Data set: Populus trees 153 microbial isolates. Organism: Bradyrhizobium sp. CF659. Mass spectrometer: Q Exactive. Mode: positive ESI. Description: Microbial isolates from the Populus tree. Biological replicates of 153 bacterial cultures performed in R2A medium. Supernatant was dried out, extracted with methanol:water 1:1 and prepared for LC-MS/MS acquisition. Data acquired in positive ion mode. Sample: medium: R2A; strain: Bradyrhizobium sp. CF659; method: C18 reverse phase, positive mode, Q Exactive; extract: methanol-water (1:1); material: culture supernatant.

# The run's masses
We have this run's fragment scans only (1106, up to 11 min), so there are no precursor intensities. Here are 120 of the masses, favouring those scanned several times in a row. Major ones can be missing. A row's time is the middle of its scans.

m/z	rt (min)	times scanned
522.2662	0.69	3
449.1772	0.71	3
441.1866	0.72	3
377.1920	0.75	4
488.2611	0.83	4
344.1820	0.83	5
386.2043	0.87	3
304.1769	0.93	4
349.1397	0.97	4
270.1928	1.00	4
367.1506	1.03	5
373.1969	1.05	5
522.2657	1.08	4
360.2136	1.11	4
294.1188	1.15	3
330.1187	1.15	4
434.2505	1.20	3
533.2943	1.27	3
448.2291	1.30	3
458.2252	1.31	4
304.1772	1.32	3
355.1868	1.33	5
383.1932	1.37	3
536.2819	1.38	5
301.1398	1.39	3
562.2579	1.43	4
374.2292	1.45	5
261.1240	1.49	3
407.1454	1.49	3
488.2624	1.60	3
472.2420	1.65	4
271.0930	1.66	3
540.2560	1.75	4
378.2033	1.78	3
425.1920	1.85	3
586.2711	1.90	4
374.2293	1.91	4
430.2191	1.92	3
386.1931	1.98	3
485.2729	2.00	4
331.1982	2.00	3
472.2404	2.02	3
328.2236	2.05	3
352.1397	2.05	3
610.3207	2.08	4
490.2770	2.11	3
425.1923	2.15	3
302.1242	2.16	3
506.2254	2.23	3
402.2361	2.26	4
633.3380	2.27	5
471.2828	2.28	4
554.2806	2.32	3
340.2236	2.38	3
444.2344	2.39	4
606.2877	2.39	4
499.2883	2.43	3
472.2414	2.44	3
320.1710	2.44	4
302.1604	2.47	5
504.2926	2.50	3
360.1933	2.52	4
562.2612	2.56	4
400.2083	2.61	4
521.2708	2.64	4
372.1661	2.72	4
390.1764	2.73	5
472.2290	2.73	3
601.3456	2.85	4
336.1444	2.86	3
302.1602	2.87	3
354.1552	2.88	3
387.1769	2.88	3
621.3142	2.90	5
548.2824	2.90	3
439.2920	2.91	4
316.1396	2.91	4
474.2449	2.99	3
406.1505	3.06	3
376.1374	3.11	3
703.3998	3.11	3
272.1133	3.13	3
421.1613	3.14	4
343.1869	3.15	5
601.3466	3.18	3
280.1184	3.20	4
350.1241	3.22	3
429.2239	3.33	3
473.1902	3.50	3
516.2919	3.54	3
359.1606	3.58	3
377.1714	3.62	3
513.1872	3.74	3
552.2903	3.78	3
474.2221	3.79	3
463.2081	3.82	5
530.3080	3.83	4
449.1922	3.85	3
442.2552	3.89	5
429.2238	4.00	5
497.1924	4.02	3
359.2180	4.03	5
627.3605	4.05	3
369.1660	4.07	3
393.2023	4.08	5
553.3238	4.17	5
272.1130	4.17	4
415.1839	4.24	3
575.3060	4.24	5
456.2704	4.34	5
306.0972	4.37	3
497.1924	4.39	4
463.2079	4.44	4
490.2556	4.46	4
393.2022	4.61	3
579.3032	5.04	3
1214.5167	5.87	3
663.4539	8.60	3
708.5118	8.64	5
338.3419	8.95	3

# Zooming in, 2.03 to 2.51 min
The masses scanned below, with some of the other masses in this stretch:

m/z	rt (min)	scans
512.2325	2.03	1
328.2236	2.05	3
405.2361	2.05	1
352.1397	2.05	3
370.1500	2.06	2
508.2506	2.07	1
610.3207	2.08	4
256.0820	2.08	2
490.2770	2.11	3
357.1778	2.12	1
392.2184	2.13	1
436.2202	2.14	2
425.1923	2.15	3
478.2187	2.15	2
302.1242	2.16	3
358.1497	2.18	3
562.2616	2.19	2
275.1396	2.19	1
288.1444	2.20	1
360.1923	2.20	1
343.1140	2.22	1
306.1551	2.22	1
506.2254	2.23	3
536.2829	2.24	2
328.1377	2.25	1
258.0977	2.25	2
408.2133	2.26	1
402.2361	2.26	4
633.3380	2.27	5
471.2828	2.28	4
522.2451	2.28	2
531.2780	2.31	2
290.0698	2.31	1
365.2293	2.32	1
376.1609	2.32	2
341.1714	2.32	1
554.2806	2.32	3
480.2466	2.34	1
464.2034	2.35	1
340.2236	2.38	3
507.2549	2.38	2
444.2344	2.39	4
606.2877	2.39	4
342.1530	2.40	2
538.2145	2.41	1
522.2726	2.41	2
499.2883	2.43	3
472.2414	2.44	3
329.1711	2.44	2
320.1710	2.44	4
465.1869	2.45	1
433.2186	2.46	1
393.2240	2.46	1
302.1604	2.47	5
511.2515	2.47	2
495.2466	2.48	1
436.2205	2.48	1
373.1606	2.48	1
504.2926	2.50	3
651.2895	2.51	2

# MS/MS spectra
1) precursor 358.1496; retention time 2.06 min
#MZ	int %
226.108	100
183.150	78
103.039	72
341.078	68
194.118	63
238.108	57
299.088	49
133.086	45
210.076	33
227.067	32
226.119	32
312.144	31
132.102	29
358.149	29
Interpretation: The ion is C16H24NO8+. This scan alone may not settle the call. (p = 0.97).
Assigned peaks:
  m/z 358.149 C16H24NO8+ precursor
  m/z 312.144 C15H22NO6+
  m/z 238.108 C12H16NO4+
  m/z 226.108 C11H16NO4+
  m/z 210.076 C10H12NO4+
  m/z 194.118 C11H16NO2+
  m/z 133.086 C6H13O3+
  m/z 132.102 C6H14NO2+
  m/z 103.039 C4H7O3+

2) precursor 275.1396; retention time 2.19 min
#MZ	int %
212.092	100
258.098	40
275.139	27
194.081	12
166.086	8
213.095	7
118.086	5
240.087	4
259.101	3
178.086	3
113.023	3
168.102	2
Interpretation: Tentative composition C15H19N2O3+. This scan alone may not settle the call. Some main peaks are unassigned, so the spectrum may be mixed.

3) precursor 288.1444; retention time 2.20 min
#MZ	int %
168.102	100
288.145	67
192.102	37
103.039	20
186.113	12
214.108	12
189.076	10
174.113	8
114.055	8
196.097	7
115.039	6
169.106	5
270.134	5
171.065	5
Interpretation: The ion is C13H22NO6+. (p = 0.96).
Assigned peaks:
  m/z 288.145 C13H22NO6+ precursor
  m/z 270.134 C13H20NO5+
  m/z 214.108 C10H16NO4+
  m/z 196.097 C10H14NO3+
  m/z 192.102 C11H14NO2+
  m/z 189.076 C8H13O5+
  m/z 186.113 C9H16NO3+
  m/z 174.113 C8H16NO3+
  m/z 171.065 C8H11O4+
  m/z 168.102 C9H14NO2+
  m/z 115.039 C5H7O3+
  m/z 114.055 C5H8NO2+
  m/z 103.039 C4H7O3+

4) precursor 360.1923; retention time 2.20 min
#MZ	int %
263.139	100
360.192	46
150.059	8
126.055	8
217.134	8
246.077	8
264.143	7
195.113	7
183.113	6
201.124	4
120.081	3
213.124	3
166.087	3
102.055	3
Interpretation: [M+H]+ of C19H25N3O4; a weak lead is Pro-Pro-Phe, O=C(O)C(Cc1ccccc1)NC(=O)C1CCCN1C(=O)C1CCCN1 or something close to it. (p = 0.54).
Assigned peaks:
  m/z 360.192 C19H26N3O4+ precursor
  m/z 263.139 C14H19N2O3+
  m/z 217.134 C13H17N2O+
  m/z 195.113 C10H15N2O2+
  m/z 183.113 C9H15N2O2+
  m/z 126.055 C6H8NO2+

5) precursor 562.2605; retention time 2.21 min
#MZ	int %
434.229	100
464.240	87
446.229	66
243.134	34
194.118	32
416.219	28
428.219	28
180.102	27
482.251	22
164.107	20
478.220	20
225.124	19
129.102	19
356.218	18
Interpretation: Ranked ion formulas (unconfirmed): C24H40N3O12+ 0.79. Top candidate: [M+H]+ of C24H39N3O12. Assuming C24H40N3O12+: fragment formulas: 482.251 C23H36N3O8+, 478.220 C23H32N3O8+, 464.240 C23H34N3O7+, 446.229 C23H32N3O6+, 434.229 C22H32N3O6+, 428.219 C23H30N3O5+, 416.219 C22H30N3O5+, 356.218 C17H30N3O5+, 243.134 C11H19N2O4+, 225.124 C11H17N2O3+, 194.118 C11H16NO2+, 180.102 C10H14NO2+, 164.107 C10H14NO+. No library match.

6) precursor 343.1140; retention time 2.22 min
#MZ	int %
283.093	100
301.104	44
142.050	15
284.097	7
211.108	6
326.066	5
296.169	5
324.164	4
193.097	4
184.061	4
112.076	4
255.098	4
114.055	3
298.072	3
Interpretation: Precursor loses C2H2O to 301.104, C2H4O2 to 283.093. Ranked ion formulas (unconfirmed): C14H19N2O8+ 0.85. Top candidate: [M+H]+ of C14H18N2O8. Assuming C14H19N2O8+: assigned product ions: 301.104 C12H17N2O7+, 283.093 C12H15N2O6+, 211.108 C10H15N2O3+, 193.097 C10H13N2O2+, 184.061 C8H10NO4+, 142.050 C6H8NO3+. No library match.

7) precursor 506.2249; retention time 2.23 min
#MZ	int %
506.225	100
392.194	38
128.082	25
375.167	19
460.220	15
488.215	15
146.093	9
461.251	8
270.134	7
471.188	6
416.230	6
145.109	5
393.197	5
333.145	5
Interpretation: Probably not a sample metabolite as such: calcium adduct ion, CaC17H39N4O9Na+. (p = 0.54)

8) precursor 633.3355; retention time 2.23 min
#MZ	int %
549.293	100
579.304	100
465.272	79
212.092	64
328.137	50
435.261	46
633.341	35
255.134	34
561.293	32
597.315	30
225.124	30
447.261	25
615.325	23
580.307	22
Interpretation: Precursor loses H2O to 615.325, 2 H2O to 597.315, 3 H2O to 579.304. Formula: undetermined. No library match.

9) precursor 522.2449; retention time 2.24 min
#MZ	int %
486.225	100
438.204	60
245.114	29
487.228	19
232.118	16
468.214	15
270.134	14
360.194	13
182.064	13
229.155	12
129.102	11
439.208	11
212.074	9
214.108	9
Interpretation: Likely formula C25H35N3O9 ([M+H]+, ion C25H36N3O9+). This scan alone may not settle the call. (p = 0.85).
Assigned peaks:
  m/z 486.225 C25H32N3O7+
  m/z 468.214 C25H30N3O6+
  m/z 438.204 C24H28N3O5+
  m/z 360.194 C21H28O5+•
  m/z 270.134 C13H20NO5+
  m/z 245.114 C10H17N2O5+
  m/z 232.118 C10H18NO5+
  m/z 229.155 C11H21N2O3+
  m/z 214.108 C10H16NO4+

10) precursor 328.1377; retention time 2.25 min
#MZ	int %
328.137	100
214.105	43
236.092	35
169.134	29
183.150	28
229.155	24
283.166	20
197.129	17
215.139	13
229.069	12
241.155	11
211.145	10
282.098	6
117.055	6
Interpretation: The ion is C13H23NNaO7+. Another ion of the same compound would help confirm this.

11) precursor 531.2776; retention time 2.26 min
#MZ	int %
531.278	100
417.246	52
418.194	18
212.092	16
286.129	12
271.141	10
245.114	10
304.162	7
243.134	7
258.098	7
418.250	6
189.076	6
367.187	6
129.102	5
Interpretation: Formula: undetermined. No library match.

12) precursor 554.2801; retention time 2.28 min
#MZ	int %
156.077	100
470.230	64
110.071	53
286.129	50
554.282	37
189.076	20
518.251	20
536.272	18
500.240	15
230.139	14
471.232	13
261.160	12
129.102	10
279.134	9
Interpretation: Small ions: 156.077 C6H10N3O2+, 110.071 C5H8N3+. Possible markers: 110.071 (histidine immonium). Formula: undetermined. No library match.

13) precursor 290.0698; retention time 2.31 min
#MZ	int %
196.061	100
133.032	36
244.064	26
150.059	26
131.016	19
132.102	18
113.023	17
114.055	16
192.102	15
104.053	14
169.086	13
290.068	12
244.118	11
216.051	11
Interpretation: Likely formula C11H15NO6S ([M+H]+, ion C11H16NO6S+). (p = 0.86).
Assigned peaks:
  m/z 290.068 C11H16NO6S+ precursor
  m/z 244.064 C10H14NO4S+
  m/z 216.051 C8H10NO6+
  m/z 196.061 C9H10NO4+
  m/z 192.102 C11H14NO2+
  m/z 169.086 C9H13O3+
  m/z 150.059 C5H12NO2S+
  m/z 133.032 C5H9O2S+
  m/z 131.016 C5H7O2S+
  m/z 114.055 C5H8NO2+
  m/z 113.023 C5H5O3+
  m/z 104.053 C4H10NS+

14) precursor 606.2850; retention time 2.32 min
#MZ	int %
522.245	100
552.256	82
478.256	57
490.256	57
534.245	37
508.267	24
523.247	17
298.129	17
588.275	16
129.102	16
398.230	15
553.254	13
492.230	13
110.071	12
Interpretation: Precursor loses H2O to 588.275. Small ions: 110.071 C5H8N3+. Formula: undetermined. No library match.

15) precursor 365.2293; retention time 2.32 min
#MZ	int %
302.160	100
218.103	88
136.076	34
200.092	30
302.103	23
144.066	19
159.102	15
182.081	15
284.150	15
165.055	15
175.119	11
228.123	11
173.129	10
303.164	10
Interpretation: Small ions: 173.129 C8H17N2O2+, 159.102 C8H15O3+, 144.066 C6H10NO3+, 136.076 C8H10NO+. Possible markers: 136.076 (tyrosine immonium). Formula: undetermined. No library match.

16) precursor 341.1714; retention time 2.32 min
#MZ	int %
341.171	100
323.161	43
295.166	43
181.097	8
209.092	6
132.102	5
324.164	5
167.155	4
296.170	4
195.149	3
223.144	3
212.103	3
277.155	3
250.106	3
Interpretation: Likely formula C16H24N2O6 ([M+H]+, ion C16H25N2O6+). (p = 0.77).
Assigned peaks:
  m/z 341.171 C16H25N2O6+ precursor
  m/z 323.161 C16H23N2O5+
  m/z 295.166 C15H23N2O4+
  m/z 277.155 C15H21N2O3+
  m/z 223.144 C12H19N2O2+
  m/z 209.092 C10H13N2O3+
  m/z 195.149 C11H19N2O+
  m/z 181.097 C9H13N2O2+
  m/z 167.155 C10H19N2+
  m/z 132.102 C6H14NO2+

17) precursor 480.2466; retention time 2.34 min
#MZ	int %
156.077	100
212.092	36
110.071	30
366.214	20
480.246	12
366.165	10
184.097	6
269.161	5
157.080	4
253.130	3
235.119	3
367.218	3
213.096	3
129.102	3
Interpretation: Tentative composition C22H34N5O7+. (p = 0.75).
Assigned peaks:
  m/z 480.246 C22H34N5O7+ precursor
  m/z 366.214 C17H28N5O4+
  m/z 269.161 C12H21N4O3+
  m/z 212.092 C10H14NO4+
  m/z 184.097 C9H14NO3+
  m/z 156.077 C6H10N3O2+
  m/z 110.071 C5H8N3+

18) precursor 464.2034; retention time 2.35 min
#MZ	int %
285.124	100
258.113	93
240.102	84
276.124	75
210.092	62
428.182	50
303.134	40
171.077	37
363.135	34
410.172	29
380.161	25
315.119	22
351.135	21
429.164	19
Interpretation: Likely formula C22H29N3O8 ([M+H]+, ion C22H30N3O8+). (p = 0.89).
Assigned peaks:
  m/z 428.182 C22H26N3O6+
  m/z 410.172 C22H24N3O5+
  m/z 380.161 C21H22N3O4+
  m/z 363.135 C21H19N2O4+
  m/z 351.135 C20H19N2O4+
  m/z 315.119 C13H19N2O7+
  m/z 303.134 C16H19N2O4+
  m/z 285.124 C16H17N2O3+
  m/z 276.124 C15H18NO4+
  m/z 258.113 C15H16NO3+
  m/z 240.102 C15H14NO2+
  m/z 210.092 C14H12NO+
  m/z 171.077 C7H11N2O3+

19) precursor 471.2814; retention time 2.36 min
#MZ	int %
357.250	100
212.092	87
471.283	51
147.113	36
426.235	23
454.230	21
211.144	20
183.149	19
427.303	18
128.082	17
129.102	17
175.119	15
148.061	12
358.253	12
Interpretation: Likely formula C22H38N4O7 ([M+H]+, ion C22H39N4O7+). (p = 0.79).
Assigned peaks:
  m/z 471.283 C22H39N4O7+ precursor
  m/z 426.235 C21H34N2O7+•
  m/z 357.250 C17H33N4O4+
  m/z 212.092 C10H14NO4+
  m/z 211.144 C11H19N2O2+
  m/z 183.149 C10H19N2O+
  m/z 175.119 C6H15N4O2+
  m/z 148.061 C5H10NO4+
  m/z 147.113 C6H15N2O2+
  m/z 128.082 C5H10N3O+

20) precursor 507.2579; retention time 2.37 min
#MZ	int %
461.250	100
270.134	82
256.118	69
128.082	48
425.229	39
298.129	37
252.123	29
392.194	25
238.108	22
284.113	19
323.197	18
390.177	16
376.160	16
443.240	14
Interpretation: Tentative composition C22H39N2O11+. (p = 0.64).
Assigned peaks:
  m/z 461.250 C21H37N2O9+
  m/z 443.240 C21H35N2O8+
  m/z 425.229 C21H33N2O7+
  m/z 392.194 C20H28N2O6+•
  m/z 390.177 C17H28NO9+
  m/z 376.160 C16H26NO9+
  m/z 323.197 C17H27N2O4+
  m/z 298.129 C14H20NO6+
  m/z 284.113 C13H18NO6+
  m/z 270.134 C13H20NO5+
  m/z 256.118 C12H18NO5+
  m/z 252.123 C13H18NO4+
  m/z 238.108 C12H16NO4+

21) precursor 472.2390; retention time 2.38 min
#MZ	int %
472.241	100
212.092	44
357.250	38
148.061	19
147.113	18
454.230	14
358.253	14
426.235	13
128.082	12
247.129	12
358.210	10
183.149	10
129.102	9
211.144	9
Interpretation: Likely formula C20H33N5O8 ([M+H]+, ion C20H34N5O8+). (p = 0.75).
Assigned peaks:
  m/z 472.241 C20H34N5O8+ precursor
  m/z 454.230 C20H32N5O7+
  m/z 426.235 C19H32N5O6+
  m/z 358.210 C17H30N2O6+•
  m/z 357.250 C17H33N4O4+
  m/z 247.129 C10H19N2O5+
  m/z 212.092 C10H14NO4+
  m/z 211.144 C11H19N2O2+
  m/z 183.149 C10H19N2O+
  m/z 148.061 C5H10NO4+
  m/z 147.113 C6H15N2O2+
  m/z 128.082 C5H10N3O+

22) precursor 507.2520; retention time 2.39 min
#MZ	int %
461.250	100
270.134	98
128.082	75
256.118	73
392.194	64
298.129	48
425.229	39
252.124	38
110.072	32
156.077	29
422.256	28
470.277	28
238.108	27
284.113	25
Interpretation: Small ions: 156.077 C6H10N3O2+, 128.082 C5H10N3O+, 110.072 C5H8N3+. Possible markers: 110.072 (histidine immonium). Formula: undetermined. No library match.

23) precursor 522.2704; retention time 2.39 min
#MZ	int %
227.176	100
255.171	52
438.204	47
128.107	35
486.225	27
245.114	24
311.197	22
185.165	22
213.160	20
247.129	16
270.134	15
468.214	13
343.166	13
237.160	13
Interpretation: Small ions: 128.107 C7H14NO+. Formula: undetermined. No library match.

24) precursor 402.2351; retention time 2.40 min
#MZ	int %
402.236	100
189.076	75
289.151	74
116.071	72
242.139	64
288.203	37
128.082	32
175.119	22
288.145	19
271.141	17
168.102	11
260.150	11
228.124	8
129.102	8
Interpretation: Likely formula C17H31N5O6 ([M+H]+, ion C17H32N5O6+). This scan alone may not settle the call. (p = 0.74).
Assigned peaks:
  m/z 402.236 C17H32N5O6+ precursor
  m/z 289.151 C11H21N4O5+
  m/z 288.203 C12H26N5O3+
  m/z 271.141 C11H19N4O4+
  m/z 260.150 C12H22NO5+
  m/z 242.139 C12H20NO4+
  m/z 228.124 C11H18NO4+
  m/z 189.076 C8H13O5+
  m/z 175.119 C6H15N4O2+
  m/z 168.102 C9H14NO2+
  m/z 128.082 C5H10N3O+
  m/z 116.071 C5H10NO2+

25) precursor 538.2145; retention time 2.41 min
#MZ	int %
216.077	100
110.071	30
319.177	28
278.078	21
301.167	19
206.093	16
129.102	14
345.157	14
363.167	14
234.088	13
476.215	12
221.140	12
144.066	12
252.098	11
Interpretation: Small ions: 144.066 C6H10NO3+, 110.071 C5H8N3+. Possible markers: 110.071 (histidine immonium). Ranked ion formulas (unconfirmed): C23H32N5O10+ 0.15. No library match.

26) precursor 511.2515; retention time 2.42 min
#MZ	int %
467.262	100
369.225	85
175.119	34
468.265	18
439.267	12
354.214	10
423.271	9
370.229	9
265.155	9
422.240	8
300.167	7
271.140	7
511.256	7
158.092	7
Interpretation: Precursor loses CO2 to 467.262. Small ions: 158.092 C6H12N3O2+. Ranked ion formulas (unconfirmed): C22H35N6O8+ 0.14. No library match.

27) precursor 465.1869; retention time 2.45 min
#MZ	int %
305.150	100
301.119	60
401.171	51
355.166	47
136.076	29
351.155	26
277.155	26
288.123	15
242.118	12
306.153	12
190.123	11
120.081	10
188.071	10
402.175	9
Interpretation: Likely formula C22H28N2O9 ([M+H]+, ion C22H29N2O9+). (p = 0.85).
Assigned peaks:
  m/z 401.171 C21H25N2O6+
  m/z 355.166 C20H23N2O4+
  m/z 351.155 C17H23N2O6+
  m/z 305.150 C16H21N2O4+
  m/z 301.119 C16H17N2O4+
  m/z 288.123 C16H18NO4+
  m/z 277.155 C15H21N2O3+
  m/z 242.118 C15H16NO2+
  m/z 190.123 C12H16NO+
  m/z 188.071 C11H10NO2+
  m/z 136.076 C8H10NO+
  m/z 120.081 C8H10N+

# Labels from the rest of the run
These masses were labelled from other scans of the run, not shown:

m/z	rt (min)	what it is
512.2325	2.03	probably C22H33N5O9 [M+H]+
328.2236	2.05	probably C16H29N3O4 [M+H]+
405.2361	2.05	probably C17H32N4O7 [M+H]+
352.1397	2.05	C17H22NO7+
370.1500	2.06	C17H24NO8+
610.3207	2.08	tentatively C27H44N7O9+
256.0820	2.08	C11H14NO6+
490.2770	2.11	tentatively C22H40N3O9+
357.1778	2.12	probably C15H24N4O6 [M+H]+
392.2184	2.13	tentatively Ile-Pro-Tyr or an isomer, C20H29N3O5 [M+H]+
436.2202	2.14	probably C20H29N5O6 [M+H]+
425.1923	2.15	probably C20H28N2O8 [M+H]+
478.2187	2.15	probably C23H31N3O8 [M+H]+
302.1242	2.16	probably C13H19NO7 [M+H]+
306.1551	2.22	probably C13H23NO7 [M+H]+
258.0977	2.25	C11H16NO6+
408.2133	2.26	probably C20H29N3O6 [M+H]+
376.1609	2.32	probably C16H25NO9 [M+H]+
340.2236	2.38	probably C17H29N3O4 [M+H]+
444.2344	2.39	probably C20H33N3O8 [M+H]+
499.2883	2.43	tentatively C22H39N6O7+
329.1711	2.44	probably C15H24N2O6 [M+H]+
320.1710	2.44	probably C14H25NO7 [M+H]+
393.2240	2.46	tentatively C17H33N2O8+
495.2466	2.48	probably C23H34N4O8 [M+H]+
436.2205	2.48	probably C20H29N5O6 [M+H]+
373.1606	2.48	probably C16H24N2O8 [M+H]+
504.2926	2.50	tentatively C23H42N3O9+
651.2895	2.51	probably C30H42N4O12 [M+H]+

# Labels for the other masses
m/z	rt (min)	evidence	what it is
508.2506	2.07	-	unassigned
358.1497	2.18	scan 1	probably C16H24NO8+
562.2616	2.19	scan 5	unassigned
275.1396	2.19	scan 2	tentatively C15H19N2O3+ (the spectrum may be mixed)
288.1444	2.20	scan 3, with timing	probably [M+H-H2O]+ of the molecule that gives 306.1551 (C13H23NO7)
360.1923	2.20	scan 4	tentatively Pro-Pro-Phe or an isomer, C19H25N3O4 [M+H]+
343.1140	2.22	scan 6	unassigned
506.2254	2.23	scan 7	probably a calcium adduct ion
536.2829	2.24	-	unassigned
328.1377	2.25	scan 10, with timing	probably [M+Na]+ of the molecule that gives 306.1551 (C13H23NO7)
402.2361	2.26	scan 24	probably C17H31N5O6 [M+H]+
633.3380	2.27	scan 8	unassigned
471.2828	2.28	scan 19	probably C22H38N4O7 [M+H]+
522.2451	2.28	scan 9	probably C25H35N3O9 [M+H]+
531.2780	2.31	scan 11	unassigned
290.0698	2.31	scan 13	probably C11H15NO6S [M+H]+
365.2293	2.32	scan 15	unassigned
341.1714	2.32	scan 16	probably C16H24N2O6 [M+H]+
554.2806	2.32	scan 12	unassigned
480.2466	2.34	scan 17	tentatively C22H34N5O7+
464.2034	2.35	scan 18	probably C22H29N3O8 [M+H]+
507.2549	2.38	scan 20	tentatively C22H39N2O11+
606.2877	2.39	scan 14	unassigned
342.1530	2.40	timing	probably [M+Na]+ of the molecule that gives 320.1710 (C14H25NO7)
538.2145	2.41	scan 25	unassigned
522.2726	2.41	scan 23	unassigned
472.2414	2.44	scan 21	probably C20H33N5O8 [M+H]+
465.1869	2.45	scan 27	probably C22H28N2O9 [M+H]+
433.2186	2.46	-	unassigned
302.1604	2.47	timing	probably [M+H-H2O]+ of the molecule that gives 320.1710 (C14H25NO7)
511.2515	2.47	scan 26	unassigned

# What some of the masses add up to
- At 2.22 min, 3 masses probably come from one molecule, C13H23NO7: 306.1551 [M+H]+, 328.1377 [M+Na]+ and 288.1444 [M+H-H2O]+.
- At 2.44 min, 3 masses probably come from one molecule, C14H25NO7: 320.1710 [M+H]+, 342.1530 [M+Na]+ and 302.1604 [M+H-H2O]+.